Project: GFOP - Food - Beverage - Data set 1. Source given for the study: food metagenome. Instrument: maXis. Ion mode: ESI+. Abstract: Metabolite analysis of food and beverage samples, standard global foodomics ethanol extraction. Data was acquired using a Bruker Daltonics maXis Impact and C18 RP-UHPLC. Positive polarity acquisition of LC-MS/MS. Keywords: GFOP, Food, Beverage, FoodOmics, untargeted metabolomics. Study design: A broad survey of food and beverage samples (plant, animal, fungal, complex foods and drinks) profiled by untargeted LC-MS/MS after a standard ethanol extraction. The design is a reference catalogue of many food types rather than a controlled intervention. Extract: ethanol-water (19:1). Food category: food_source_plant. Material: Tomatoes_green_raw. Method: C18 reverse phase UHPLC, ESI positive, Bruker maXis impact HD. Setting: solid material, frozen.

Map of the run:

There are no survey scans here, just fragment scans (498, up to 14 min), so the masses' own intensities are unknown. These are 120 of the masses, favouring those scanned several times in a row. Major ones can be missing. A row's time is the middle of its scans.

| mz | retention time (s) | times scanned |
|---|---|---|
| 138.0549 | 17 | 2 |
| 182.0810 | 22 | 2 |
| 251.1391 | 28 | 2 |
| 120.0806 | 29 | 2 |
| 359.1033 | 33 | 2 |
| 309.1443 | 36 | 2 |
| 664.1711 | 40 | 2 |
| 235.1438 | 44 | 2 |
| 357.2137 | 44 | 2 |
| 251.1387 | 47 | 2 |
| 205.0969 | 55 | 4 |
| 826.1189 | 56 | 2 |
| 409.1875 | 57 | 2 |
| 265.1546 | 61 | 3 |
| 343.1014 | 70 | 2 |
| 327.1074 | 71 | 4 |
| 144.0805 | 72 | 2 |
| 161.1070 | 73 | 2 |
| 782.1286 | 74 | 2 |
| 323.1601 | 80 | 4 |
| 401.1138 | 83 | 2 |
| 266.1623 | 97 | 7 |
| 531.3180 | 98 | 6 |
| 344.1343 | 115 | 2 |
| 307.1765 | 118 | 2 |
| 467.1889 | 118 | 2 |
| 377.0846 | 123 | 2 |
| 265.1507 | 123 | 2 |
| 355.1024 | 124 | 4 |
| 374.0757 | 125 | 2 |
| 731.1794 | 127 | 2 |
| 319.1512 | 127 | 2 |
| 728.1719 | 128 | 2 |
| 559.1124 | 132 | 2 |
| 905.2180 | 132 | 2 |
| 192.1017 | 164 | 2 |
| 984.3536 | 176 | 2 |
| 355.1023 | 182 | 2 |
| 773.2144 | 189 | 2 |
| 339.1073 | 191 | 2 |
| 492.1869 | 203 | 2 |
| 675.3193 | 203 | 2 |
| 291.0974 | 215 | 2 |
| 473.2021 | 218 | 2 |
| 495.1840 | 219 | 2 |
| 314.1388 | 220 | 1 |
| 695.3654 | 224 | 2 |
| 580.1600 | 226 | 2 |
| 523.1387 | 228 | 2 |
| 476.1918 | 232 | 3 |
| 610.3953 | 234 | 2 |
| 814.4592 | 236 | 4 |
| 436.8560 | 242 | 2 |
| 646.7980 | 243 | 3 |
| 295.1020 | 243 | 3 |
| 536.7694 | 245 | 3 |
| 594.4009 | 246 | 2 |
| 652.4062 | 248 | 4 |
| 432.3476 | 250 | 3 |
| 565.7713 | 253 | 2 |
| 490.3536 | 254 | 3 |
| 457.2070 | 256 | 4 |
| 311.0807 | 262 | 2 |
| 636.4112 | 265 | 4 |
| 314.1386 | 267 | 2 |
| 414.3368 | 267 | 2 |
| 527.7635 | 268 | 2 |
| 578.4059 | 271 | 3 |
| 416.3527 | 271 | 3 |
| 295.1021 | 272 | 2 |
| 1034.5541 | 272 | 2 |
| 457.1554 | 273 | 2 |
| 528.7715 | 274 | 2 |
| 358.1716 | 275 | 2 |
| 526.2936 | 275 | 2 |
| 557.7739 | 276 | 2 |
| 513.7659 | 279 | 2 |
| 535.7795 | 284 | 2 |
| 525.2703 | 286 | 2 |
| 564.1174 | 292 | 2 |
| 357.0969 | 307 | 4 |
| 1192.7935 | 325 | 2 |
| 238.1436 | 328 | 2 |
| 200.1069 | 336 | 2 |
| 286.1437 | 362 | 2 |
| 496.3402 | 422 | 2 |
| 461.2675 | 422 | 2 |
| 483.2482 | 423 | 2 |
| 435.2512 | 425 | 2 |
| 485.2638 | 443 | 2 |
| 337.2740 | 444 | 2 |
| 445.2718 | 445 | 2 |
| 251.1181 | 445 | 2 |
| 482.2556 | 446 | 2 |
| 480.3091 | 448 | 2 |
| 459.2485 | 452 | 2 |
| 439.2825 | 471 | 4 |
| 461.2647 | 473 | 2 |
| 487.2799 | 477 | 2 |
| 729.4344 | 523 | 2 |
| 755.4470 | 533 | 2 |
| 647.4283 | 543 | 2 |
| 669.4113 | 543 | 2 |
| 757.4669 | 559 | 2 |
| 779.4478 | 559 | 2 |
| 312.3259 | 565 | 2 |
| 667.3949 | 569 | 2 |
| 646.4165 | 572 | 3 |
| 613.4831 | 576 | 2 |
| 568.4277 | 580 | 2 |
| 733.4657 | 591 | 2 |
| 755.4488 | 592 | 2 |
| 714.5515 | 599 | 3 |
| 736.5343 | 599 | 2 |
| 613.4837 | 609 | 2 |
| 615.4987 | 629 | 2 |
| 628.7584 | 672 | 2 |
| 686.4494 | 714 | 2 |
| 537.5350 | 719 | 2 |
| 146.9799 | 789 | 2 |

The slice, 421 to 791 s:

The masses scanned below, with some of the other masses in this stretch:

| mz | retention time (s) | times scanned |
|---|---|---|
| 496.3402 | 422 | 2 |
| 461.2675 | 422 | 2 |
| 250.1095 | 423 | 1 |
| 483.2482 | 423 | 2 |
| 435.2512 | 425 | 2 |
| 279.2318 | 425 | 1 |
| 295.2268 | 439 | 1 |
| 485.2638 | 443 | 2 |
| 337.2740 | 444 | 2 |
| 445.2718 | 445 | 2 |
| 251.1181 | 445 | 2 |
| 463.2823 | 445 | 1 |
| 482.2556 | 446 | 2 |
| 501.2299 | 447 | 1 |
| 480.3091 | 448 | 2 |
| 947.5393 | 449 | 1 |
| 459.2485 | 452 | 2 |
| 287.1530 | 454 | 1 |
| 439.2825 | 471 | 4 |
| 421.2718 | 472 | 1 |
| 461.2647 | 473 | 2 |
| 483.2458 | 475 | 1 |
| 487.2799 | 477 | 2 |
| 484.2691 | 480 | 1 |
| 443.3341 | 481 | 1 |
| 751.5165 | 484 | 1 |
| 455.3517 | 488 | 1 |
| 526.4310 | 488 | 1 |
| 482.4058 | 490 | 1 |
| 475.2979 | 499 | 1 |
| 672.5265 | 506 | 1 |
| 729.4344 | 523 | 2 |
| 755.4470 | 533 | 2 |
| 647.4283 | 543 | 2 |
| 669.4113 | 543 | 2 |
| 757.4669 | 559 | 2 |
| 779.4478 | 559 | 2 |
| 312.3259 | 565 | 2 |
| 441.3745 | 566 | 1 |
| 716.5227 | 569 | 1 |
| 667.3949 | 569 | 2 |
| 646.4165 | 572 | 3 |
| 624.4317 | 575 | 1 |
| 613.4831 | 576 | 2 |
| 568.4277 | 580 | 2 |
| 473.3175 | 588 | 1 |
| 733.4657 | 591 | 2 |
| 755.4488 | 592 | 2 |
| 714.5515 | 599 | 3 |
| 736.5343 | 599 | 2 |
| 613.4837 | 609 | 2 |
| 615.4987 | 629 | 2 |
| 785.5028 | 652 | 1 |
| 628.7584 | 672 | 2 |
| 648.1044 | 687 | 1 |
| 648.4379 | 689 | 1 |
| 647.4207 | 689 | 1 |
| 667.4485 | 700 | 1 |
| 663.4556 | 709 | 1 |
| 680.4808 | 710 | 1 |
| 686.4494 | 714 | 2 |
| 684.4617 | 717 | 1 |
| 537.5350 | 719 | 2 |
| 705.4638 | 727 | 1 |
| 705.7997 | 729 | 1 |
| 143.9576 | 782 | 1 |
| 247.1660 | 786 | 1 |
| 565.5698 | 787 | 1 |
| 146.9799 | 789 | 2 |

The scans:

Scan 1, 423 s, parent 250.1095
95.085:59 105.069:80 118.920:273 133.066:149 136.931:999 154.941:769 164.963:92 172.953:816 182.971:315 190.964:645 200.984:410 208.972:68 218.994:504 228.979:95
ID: Low-mass fragments fit 105.069 C8H9+, 95.085 C7H11+.

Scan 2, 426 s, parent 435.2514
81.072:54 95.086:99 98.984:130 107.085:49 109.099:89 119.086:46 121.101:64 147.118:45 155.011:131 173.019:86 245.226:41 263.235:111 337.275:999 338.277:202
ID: A weak lead: LPA 18:2, C21H39O7P, [M+H]+. (p = 0.57).
Annotated peaks: 337.275 C21H37O3+ (H3PO4 lost); 245.226 C18H29+; 155.011 C3H8O5P+; 121.101 C9H13+; 119.086 C9H11+; 107.085 C8H11+; 98.984 H4O4P+; 95.086 C7H11+

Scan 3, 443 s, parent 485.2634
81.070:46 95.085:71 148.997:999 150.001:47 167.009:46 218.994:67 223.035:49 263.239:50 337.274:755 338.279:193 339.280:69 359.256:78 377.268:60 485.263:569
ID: Tentatively CCCCCC=CCC=CCCCCCCCC(=O)OCC(O)COP(=O)(O)OCC or a related isomer (C23H43O7P, [M+Na]+). (p = 0.52).
Annotated peaks: 485.263 C23H43NaO7P+ (precursor); 377.268 C23H37O4+; 359.256 C21H36NaO3+; 337.274 C21H37O3+; 148.997 C2H7NaO4P+; 95.085 C7H11+; 81.070 C6H9+
Structure candidates for C23H43O7P [M+Na]+, most likely first: 35% CCCCCC=CCC=CCCCCCCCC(=O)OCC(O)COP(=O)(O)OCC; 7% CCCCCC=CCC=CCCCCCCCC(=O)OCC(O)COP(=O)(OC)OC (in silico); 58% none of these

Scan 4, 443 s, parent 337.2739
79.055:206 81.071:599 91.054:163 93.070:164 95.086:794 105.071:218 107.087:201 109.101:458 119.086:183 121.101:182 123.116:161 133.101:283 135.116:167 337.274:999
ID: Tentative composition C21H37O3+. May be an in-source fragment. (p = 0.86).
Annotated peaks: 337.274 C21H37O3+ (precursor); 135.116 C10H15+; 133.101 C10H13+; 123.116 C9H15+; 121.101 C9H13+; 119.086 C9H11+; 109.101 C8H13+; 105.071 C8H9+; 93.070 C7H9+; 91.054 C7H7+

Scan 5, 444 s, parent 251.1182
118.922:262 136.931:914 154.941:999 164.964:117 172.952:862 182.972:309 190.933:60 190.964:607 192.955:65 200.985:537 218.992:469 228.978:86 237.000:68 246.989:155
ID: Likely inorganic or metal-containing ion. (p = 0.80)

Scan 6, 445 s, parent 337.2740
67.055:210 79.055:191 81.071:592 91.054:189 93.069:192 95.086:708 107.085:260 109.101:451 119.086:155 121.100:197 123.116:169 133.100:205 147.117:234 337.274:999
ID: Ion C21H37O3+, likely [M+H-H2O]+ of C21H38O4; structure open. (p = 0.86).
Annotated peaks: 337.274 C21H37O3+ (precursor); 147.117 C11H15+; 123.116 C9H15+; 121.100 C9H13+; 119.086 C9H11+; 109.101 C8H13+; 107.085 C8H11+; 95.086 C7H11+; 93.069 C7H9+; 91.054 C7H7+; 81.071 C6H9+; 79.055 C6H7+; 67.055 C5H7+

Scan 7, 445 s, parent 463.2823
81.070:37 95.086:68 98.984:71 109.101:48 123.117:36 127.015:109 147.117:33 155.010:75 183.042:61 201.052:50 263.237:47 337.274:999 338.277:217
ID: Appears at about the same time as scan 3, and the two masses fit one molecule, C23H43O7P, as [M+Na]+ there and [M+H]+ here. Tentatively CCCCCC=CCC=CCCCCCCCC(=O)OCC(O)COP(=O)(O)OCC or a related isomer (C23H43O7P, [M+H]+). (p = 0.53). Likely class: Glycerophospholipids.
Annotated peaks: 337.274 C21H37O3+; 263.237 C18H31O+; 201.052 C5H14O6P+; 183.042 C5H12O5P+; 155.010 C3H8O5P+; 127.015 C2H8O4P+; 109.101 C8H13+; 98.984 H4O4P+; 95.086 C7H11+
Structure candidates for C23H43O7P [M+H]+, most likely first: 41% CCCCCC=CCC=CCCCCCCCC(=O)OCC(O)COP(=O)(O)OCC; 5% CCCCCC=CCC=CCCCCCCCC(=O)OC(CO)COP(=O)(O)OCC (in silico); 54% none of these

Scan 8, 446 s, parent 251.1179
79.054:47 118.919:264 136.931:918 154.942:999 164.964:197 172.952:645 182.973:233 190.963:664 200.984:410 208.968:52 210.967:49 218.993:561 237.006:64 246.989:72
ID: Likely inorganic or metal-containing ion. (p = 0.80)

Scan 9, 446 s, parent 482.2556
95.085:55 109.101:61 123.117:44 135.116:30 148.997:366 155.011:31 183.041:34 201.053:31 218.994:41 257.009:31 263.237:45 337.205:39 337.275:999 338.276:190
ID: Low-mass fragments fit 109.101 C8H13+, 95.085 C7H11+.

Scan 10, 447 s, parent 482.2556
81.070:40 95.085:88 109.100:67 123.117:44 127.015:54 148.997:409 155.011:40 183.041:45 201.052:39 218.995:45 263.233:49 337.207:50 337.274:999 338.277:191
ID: Low-mass fragments fit 109.100 C8H13+, 95.085 C7H11+.

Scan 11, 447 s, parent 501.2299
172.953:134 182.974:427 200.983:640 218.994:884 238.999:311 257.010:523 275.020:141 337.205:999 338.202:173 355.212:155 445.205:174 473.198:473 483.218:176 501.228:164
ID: Mass differences fit H2O to 483.218, C2H4 to 473.198.

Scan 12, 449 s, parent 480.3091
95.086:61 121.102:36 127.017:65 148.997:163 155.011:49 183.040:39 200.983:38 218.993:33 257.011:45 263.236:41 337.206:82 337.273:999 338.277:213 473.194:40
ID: Tentative composition C23H47NO7P+. A better scan would help confirm this. (p = 0.89).
Annotated peaks: 337.273 C21H37O3+; 263.236 C18H31O+; 155.011 C3H8O5P+; 95.086 C7H11+

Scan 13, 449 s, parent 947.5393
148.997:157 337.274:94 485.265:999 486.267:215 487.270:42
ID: Tentative composition C46H86NaO14P2+. (p = 0.85).
Annotated peaks: 337.274 C21H37O3+; 148.997 C2H7NaO4P+

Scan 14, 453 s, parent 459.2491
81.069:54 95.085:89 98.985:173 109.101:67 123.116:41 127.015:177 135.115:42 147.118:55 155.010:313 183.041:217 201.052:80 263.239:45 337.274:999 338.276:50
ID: Tentative composition C21H41NaO7P+. A better scan would help confirm this.

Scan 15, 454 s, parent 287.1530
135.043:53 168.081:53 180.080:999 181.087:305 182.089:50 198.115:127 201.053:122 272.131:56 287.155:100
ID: Tentative composition C20H19N2+. A better scan would help confirm this. (p = 0.69).
Annotated peaks: 287.155 C20H19N2+ (precursor); 198.115 C13H14N2+•; 180.080 C13H10N+; 168.081 C12H10N+

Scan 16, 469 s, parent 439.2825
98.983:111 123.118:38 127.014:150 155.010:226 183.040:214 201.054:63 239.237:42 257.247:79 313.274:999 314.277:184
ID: Tentatively CCCCCCCCCCCCCCCC(=O)OCC(O)COP(=O)(O)OCC or a related isomer (C21H43O7P, [M+H]+). (p = 0.69). Likely class: Glycerophospholipids.
Annotated peaks: 313.274 C19H37O3+; 257.247 C16H33O2+; 239.237 C16H31O+; 183.040 C5H12O5P+; 155.010 C3H8O5P+

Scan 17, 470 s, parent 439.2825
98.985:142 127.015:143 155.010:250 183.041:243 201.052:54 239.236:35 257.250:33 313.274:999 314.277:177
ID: Tentatively CCCCCCCCCCCCCCCC(=O)OCC(O)COP(=O)(O)OCC or a related isomer (C21H43O7P, [M+H]+). (p = 0.69).
Annotated peaks: 313.274 C19H37O3+; 201.052 C5H14O6P+; 183.041 C5H12O5P+; 155.010 C3H8O5P+; 127.015 C2H8O4P+; 98.985 H4O4P+

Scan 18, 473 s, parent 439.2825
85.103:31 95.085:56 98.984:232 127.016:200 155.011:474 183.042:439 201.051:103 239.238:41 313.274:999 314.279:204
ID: Tentatively CCCCCCCCCCCCCCCC(=O)OCC(O)COP(=O)(O)OCC or a related isomer (C21H43O7P, [M+H]+). (p = 0.69). Likely class: Glycerophospholipids.
Annotated peaks: 313.274 C19H37O3+; 201.051 C5H14O6P+; 183.042 C5H12O5P+; 155.011 C3H8O5P+; 127.016 C2H8O4P+; 98.984 H4O4P+; 95.085 C7H11+

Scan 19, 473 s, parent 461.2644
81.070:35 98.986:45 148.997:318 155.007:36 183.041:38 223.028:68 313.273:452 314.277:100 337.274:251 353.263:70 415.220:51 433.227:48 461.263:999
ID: Appears at about the same time as scan 16, and the two masses fit one molecule, C21H43O7P, as [M+H]+ there and [M+Na]+ here. Tentatively CCCCCCCCCCCCCCCC(=O)OCC(O)COP(=O)(O)OCC or a related isomer (C21H43O7P, [M+Na]+). (p = 0.68).
Annotated peaks: 461.263 C21H43NaO7P+ (precursor); 415.220 C19H37NaO6P+ (C2H6O lost); 313.273 C19H37O3+; 148.997 C2H7NaO4P+; 81.070 C6H9+

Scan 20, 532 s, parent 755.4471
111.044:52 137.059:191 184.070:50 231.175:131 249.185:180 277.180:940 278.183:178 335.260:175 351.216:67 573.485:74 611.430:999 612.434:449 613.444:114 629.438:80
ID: Candidate ion formulas, none certain: C42H63N2O10+ 0.11.

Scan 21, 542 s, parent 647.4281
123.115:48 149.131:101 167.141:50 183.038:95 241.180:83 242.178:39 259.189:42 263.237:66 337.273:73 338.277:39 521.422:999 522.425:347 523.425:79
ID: Ion C34H64O9P+, likely [M+H]+ of C34H63O9P; structure open. (p = 0.75).
Annotated peaks: 521.422 C32H57O5+; 337.273 C21H37O3+; 263.237 C18H31O+; 259.189 C14H27O4+; 241.180 C14H25O3+
Structure candidates for C34H63O9P [M+H]+, most likely first: 11% CCCCCC=CCC=CCCCCCCCC(=O)OC(COC(=O)CCCCCCCCCCO)COP(=O)(O)OCC (in silico); 5% CCCCCC=CCC=CCCCCCCCC(=O)OCC(COP(=O)(O)OCC)OC(=O)CCCCCCCCCCO (in silico); 84% none of these

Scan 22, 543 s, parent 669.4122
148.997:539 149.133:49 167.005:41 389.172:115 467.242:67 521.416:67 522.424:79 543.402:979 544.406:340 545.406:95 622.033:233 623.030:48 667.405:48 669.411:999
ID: Comes out with scan 21, and the two masses fit one molecule, C34H63O9P, as [M+H]+ there and [M+Na]+ here. That would make the ion C34H63NaO9P+.
Annotated peaks: 521.416 C30H58NaO5+; 467.242 C21H40O9P+; 389.172 C18H30O7P+; 149.133 C11H17+; 148.997 C2H7NaO4P+

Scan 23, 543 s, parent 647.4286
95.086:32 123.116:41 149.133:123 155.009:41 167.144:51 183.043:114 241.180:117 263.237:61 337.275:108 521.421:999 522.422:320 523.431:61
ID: Ion C34H64O9P+, likely [M+H]+ of C34H63O9P; structure open. (p = 0.75).
Annotated peaks: 521.421 C32H57O5+; 337.275 C21H37O3+; 263.237 C18H31O+; 241.180 C14H25O3+; 167.144 C11H19O+; 155.009 C3H8O5P+; 149.133 C11H17+; 123.116 C9H15+
Structure candidates for C34H63O9P [M+H]+, most likely first: 11% CCCCCC=CCC=CCCCCCCCC(=O)OC(COC(=O)CCCCCCCCCCO)COP(=O)(O)OCC (in silico); 5% CCCCCC=CCC=CCCCCCCCC(=O)OCC(COP(=O)(O)OCC)OC(=O)CCCCCCCCCCO (in silico); 84% none of these

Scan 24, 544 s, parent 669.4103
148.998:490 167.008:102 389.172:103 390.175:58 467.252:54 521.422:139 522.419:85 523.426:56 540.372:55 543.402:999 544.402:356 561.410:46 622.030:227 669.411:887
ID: Elutes with scan 21, and together they fit one molecule, C34H63O9P, as [M+H]+ there and [M+Na]+ here. That would make the ion C34H63NaO9P+.
Annotated peaks: 669.411 C34H63NaO9P+ (precursor); 561.410 C32H58NaO6+; 521.422 C32H57O5+; 467.252 C23H41NaO6P+; 389.172 C18H30O7P+; 167.008 C2H9NaO5P+; 148.998 C2H7NaO4P+

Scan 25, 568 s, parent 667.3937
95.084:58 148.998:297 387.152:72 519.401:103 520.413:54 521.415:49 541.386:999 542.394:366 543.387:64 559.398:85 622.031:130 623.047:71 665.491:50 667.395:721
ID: Candidate ion formulas, none certain: C34H61NaO9P+ 0.11.

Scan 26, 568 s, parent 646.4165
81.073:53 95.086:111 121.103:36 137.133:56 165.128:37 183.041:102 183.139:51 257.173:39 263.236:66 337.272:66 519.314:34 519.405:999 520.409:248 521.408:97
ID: Low-mass fragments fit 137.133 C10H17+, 95.086 C7H11+.

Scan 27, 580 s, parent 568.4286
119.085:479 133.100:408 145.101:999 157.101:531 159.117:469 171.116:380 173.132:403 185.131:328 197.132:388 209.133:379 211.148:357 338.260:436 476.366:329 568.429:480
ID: Low-mass fragments fit 173.132 C13H17+, 171.116 C13H15+, 159.117 C12H15+, 157.101 C12H13+, 145.101 C11H13+, 133.100 C10H13+, 119.085 C9H11+.

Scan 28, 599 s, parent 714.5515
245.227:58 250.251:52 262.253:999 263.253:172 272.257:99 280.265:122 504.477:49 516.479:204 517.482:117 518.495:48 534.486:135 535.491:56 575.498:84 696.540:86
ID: A weak lead: HexCer 34:2;O3, C40H75NO9, [M+H]+. (p = 0.53).
Annotated peaks: 696.540 C40H74NO8+ (H2O lost); 534.486 C34H64NO3+; 518.495 C34H64NO2+; 517.482 C31H65O5+; 516.479 C34H62NO2+; 504.477 C33H62NO2+; 272.257 C16H34NO2+; 262.253 C18H32N+; 250.251 C17H32N+; 245.227 C18H29+

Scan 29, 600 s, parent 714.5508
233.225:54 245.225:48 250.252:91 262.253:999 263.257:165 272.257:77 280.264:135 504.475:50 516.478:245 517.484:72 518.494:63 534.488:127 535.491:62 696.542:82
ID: A weak lead: HexCer 34:2;O3, C40H75NO9, [M+H]+. (p = 0.53).
Annotated peaks: 696.542 C40H74NO8+ (H2O lost); 534.488 C34H64NO3+; 518.494 C34H64NO2+; 516.478 C34H62NO2+; 504.475 C33H62NO2+; 280.264 C18H34NO+; 272.257 C16H34NO2+; 262.253 C18H32N+; 250.252 C17H32N+; 245.225 C18H29+; 233.225 C17H29+

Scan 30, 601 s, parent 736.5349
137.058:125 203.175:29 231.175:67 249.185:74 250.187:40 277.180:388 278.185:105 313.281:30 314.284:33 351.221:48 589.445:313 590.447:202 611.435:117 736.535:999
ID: Elutes with scan 28, and the two masses fit one molecule, C40H75NO9, as [M+H]+ there and [M+Na]+ here. A weak lead: HexCer 34:2;O3, C40H75NO9, [M+Na]+. Another ion of the same compound would help confirm this. (p = 0.92).
Annotated peaks: 736.535 C40H75NNaO9+ (precursor); 589.445 C34H62NaO6+; 314.284 C22H36N+; 277.180 C17H25O3+; 249.185 C16H25O2+; 231.175 C16H23O+; 137.058 C6H10NaO2+

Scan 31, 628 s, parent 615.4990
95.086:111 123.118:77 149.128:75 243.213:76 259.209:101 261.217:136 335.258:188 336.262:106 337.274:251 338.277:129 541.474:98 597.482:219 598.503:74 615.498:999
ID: The ion is C39H67O5+. A better scan would help confirm this.

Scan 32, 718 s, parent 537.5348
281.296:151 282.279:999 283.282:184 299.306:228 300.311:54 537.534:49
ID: Tentatively N-[2-(hexadecanoylamino)ethyl]hexadecanamide, CCCCCCCCCCCCCCCC(=O)NCCNC(=O)CCCCCCCCCCCCCCC or a related isomer (C34H68N2O2, [M+H]+). (p = 0.68). Likely class: Fatty Acyls.
Annotated peaks: 537.534 C34H69N2O2+ (precursor); 299.306 C18H39N2O+; 282.279 C18H36NO+

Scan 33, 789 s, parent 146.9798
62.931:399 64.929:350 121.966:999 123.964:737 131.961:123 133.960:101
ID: Likely inorganic or metal-containing ion. (p = 0.80)

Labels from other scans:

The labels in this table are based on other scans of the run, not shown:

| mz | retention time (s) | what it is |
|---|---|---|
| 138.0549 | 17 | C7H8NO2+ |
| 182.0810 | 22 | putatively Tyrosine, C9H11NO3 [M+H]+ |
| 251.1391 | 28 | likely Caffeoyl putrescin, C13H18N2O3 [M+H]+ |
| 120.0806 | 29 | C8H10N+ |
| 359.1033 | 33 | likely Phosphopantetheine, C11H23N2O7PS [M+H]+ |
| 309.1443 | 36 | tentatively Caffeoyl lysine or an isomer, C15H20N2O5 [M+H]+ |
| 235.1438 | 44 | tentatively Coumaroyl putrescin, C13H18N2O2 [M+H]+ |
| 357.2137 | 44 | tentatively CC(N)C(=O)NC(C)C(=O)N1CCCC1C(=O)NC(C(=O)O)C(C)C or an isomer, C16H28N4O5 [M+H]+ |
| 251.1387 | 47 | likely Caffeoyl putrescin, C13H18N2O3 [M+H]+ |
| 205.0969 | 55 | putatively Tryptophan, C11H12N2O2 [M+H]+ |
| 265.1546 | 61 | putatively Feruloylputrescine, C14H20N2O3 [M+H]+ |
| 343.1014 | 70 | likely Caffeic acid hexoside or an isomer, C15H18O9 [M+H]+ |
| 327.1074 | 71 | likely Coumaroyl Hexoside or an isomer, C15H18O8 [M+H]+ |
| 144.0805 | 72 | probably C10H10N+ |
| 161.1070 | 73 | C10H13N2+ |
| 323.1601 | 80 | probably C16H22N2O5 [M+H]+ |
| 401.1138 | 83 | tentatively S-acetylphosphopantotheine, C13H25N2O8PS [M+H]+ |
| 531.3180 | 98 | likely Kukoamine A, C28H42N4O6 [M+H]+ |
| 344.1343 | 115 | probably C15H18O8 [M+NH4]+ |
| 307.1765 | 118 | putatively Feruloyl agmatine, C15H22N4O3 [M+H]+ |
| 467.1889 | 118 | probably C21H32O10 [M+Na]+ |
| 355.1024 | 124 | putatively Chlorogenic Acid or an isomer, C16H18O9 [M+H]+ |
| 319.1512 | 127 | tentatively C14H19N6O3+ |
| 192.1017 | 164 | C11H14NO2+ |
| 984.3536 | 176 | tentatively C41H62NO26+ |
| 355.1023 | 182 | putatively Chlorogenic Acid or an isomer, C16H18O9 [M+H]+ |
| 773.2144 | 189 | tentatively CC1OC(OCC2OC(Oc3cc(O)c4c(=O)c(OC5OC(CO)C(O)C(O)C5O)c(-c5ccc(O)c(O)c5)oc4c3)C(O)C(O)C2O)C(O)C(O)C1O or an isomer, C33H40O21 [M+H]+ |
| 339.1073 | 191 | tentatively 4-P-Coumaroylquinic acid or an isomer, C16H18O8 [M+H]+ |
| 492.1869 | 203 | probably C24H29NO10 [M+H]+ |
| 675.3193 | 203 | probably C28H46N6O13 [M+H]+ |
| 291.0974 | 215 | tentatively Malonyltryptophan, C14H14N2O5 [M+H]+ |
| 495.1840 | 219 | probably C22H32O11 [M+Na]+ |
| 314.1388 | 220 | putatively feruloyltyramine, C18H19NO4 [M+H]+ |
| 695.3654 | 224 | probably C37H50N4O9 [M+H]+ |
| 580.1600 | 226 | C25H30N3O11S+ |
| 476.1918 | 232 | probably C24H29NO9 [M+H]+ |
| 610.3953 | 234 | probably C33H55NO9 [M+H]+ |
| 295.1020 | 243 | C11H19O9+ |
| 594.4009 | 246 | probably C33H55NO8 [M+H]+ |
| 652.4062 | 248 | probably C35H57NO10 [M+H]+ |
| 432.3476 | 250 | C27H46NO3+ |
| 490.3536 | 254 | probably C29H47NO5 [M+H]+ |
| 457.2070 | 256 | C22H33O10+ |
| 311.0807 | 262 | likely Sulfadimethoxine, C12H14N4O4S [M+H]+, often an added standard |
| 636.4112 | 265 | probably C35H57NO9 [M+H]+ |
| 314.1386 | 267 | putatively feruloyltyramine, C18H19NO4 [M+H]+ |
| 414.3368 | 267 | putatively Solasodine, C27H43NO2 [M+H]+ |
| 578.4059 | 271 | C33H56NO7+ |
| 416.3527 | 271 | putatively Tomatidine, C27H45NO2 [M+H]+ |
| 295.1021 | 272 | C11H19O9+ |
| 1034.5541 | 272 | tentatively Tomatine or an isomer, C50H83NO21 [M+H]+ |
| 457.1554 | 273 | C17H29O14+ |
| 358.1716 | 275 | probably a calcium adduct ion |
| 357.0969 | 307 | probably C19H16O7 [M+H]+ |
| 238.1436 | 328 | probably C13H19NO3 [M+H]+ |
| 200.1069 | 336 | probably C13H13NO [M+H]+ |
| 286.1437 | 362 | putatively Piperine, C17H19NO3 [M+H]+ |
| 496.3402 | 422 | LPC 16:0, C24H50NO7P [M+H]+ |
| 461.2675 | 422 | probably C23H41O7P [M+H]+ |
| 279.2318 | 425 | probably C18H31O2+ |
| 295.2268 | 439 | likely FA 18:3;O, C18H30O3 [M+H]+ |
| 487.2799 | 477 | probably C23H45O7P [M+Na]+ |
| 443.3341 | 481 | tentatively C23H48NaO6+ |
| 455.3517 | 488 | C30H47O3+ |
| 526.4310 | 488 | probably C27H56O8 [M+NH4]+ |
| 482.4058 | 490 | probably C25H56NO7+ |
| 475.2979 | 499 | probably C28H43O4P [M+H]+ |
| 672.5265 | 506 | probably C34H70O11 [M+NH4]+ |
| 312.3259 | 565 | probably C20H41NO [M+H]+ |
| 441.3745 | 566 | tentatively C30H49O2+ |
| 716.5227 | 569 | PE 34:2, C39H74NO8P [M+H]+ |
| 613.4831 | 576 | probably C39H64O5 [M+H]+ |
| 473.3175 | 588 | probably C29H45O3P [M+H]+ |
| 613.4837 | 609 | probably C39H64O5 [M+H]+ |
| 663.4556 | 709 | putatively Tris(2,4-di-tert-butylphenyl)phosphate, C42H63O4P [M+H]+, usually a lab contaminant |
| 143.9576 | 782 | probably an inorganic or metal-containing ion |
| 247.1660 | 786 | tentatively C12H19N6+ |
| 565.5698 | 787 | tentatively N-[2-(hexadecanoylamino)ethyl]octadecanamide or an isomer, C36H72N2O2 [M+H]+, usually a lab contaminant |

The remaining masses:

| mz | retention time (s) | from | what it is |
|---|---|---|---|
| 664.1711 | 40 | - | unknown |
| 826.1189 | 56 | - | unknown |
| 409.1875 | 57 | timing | probably [2M+H]+ of the molecule that gives 205.0969 (putatively Tryptophan) |
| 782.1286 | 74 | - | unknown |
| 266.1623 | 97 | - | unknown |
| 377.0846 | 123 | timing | probably [M+Na]+ of the molecule that gives 355.1024 (putatively Chlorogenic Acid or an isomer) |
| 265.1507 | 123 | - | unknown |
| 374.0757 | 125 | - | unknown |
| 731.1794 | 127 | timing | probably [2M+Na]+ of the molecule that gives 355.1024 (putatively Chlorogenic Acid or an isomer) |
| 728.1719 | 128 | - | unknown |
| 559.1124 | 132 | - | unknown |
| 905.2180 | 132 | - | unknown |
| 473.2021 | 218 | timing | probably [M+H]+ of the molecule that gives 495.1840 (C22H32O11) |
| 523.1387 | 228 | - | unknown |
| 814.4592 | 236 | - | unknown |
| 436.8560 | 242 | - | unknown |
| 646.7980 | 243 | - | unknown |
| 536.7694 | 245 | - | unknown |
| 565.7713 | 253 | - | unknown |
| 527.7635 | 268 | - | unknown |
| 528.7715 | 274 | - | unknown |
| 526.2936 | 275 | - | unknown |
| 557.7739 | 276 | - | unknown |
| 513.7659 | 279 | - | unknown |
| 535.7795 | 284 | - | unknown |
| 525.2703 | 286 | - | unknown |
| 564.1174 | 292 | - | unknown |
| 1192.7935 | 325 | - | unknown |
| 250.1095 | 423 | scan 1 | unknown |
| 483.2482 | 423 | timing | probably [M+Na]+ of the molecule that gives 461.2675 (C23H41O7P) |
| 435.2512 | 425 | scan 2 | tentatively LPA 18:2, C21H39O7P [M+H]+ |
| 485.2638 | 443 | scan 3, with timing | probably [M+Na]+ of the molecule that gives 463.2823 (tentatively CCCCCC=CCC=CCCCCCCCC(=O)OCC(O)COP(=O)(O)OCC or an isomer) |
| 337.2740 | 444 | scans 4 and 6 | probably C21H38O4 [M+H-H2O]+ |
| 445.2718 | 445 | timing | probably [M+H-H2O]+ of the molecule that gives 463.2823 (tentatively CCCCCC=CCC=CCCCCCCCC(=O)OCC(O)COP(=O)(O)OCC or an isomer) |
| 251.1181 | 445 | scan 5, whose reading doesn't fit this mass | unknown |
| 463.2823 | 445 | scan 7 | tentatively CCCCCC=CCC=CCCCCCCCC(=O)OCC(O)COP(=O)(O)OCC or an isomer, C23H43O7P [M+H]+ |
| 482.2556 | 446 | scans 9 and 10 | unknown |
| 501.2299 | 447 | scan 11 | unknown |
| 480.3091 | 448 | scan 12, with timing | probably [M+NH4]+ of the molecule that gives 463.2823 (tentatively CCCCCC=CCC=CCCCCCCCC(=O)OCC(O)COP(=O)(O)OCC or an isomer) |
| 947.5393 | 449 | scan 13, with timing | probably [2M+Na]+ of the molecule that gives 463.2823 (tentatively CCCCCC=CCC=CCCCCCCCC(=O)OCC(O)COP(=O)(O)OCC or an isomer) |
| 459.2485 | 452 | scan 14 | tentatively C21H41NaO7P+ |
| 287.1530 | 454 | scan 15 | tentatively C20H19N2+ |
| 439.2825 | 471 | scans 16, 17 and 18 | tentatively CCCCCCCCCCCCCCCC(=O)OCC(O)COP(=O)(O)OCC or an isomer, C21H43O7P [M+H]+ |
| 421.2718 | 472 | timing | probably [M+H-H2O]+ of the molecule that gives 439.2825 (tentatively CCCCCCCCCCCCCCCC(=O)OCC(O)COP(=O)(O)OCC or an isomer) |
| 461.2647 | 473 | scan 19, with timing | probably [M+Na]+ of the molecule that gives 439.2825 (tentatively CCCCCCCCCCCCCCCC(=O)OCC(O)COP(=O)(O)OCC or an isomer) |
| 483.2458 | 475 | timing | probably [M+2Na-H]+ of the molecule that gives 439.2825 (tentatively CCCCCCCCCCCCCCCC(=O)OCC(O)COP(=O)(O)OCC or an isomer) |
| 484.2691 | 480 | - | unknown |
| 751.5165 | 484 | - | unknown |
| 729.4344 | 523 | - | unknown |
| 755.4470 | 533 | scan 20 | unknown |
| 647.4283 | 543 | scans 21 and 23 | probably C34H63O9P [M+H]+ |
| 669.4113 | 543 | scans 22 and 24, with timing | probably [M+Na]+ of the molecule that gives 647.4283 (C34H63O9P) |
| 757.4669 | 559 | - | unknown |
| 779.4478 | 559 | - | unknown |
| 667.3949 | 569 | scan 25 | unknown |
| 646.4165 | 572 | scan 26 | unknown |
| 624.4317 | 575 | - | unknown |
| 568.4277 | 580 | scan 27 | unknown |
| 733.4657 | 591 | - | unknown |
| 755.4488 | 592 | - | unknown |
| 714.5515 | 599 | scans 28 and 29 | tentatively HexCer 34:2;O3, C40H75NO9 [M+H]+ |
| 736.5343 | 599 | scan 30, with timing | probably [M+Na]+ of the molecule that gives 714.5515 (tentatively HexCer 34:2;O3) |
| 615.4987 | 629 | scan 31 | probably C39H67O5+ |
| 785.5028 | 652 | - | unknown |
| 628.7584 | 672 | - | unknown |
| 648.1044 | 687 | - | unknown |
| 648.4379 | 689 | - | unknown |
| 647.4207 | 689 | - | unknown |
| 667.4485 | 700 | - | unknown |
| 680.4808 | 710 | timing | probably [M+NH4]+ of the molecule that gives 663.4556 (putatively Tris(2,4-di-tert-butylphenyl)phosphate), usually a lab contaminant |
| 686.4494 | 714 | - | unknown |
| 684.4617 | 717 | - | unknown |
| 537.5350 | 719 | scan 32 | tentatively N-[2-(hexadecanoylamino)ethyl]hexadecanamide or an isomer, C34H68N2O2 [M+H]+, usually a lab contaminant |
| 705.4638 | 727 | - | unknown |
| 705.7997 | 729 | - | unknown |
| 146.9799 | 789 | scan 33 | probably an inorganic or metal-containing ion |

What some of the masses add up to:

- At 55 s, 2 masses probably come from one molecule, putatively Tryptophan (C11H12N2O2): 205.0969 [M+H]+ and 409.1875 [2M+H]+.
- At 124 s, 3 masses probably come from one molecule, putatively Chlorogenic Acid or an isomer (C16H18O9): 355.1024 [M+H]+, 377.0846 [M+Na]+ and 731.1794 [2M+Na]+.
- At 219 s, 2 masses probably come from one molecule, C22H32O11: 495.1840 [M+Na]+ and 473.2021 [M+H]+.
- At 422 s, 2 masses probably come from one molecule, C23H41O7P: 461.2675 [M+H]+ and 483.2482 [M+Na]+.
- At 445 s, 5 masses probably come from one molecule, tentatively CCCCCC=CCC=CCCCCCCCC(=O)OCC(O)COP(=O)(O)OCC or an isomer (C23H43O7P): 463.2823 [M+H]+, 485.2638 [M+Na]+, 480.3091 [M+NH4]+, 445.2718 [M+H-H2O]+ and 947.5393 [2M+Na]+.
- At 471 s, 4 masses probably come from one molecule, tentatively CCCCCCCCCCCCCCCC(=O)OCC(O)COP(=O)(O)OCC or an isomer (C21H43O7P): 439.2825 [M+H]+, 461.2647 [M+Na]+, 421.2718 [M+H-H2O]+ and 483.2458 [M+2Na-H]+.
- At 543 s, 2 masses probably come from one molecule, C34H63O9P: 647.4283 [M+H]+ and 669.4113 [M+Na]+.
- At 599 s, 2 masses probably come from one molecule, tentatively HexCer 34:2;O3 (C40H75NO9): 714.5515 [M+H]+ and 736.5343 [M+Na]+.
- At 709 s, 2 masses probably come from one molecule, putatively Tris(2,4-di-tert-butylphenyl)phosphate (C42H63O4P), usually a lab contaminant: 663.4556 [M+H]+ and 680.4808 [M+NH4]+.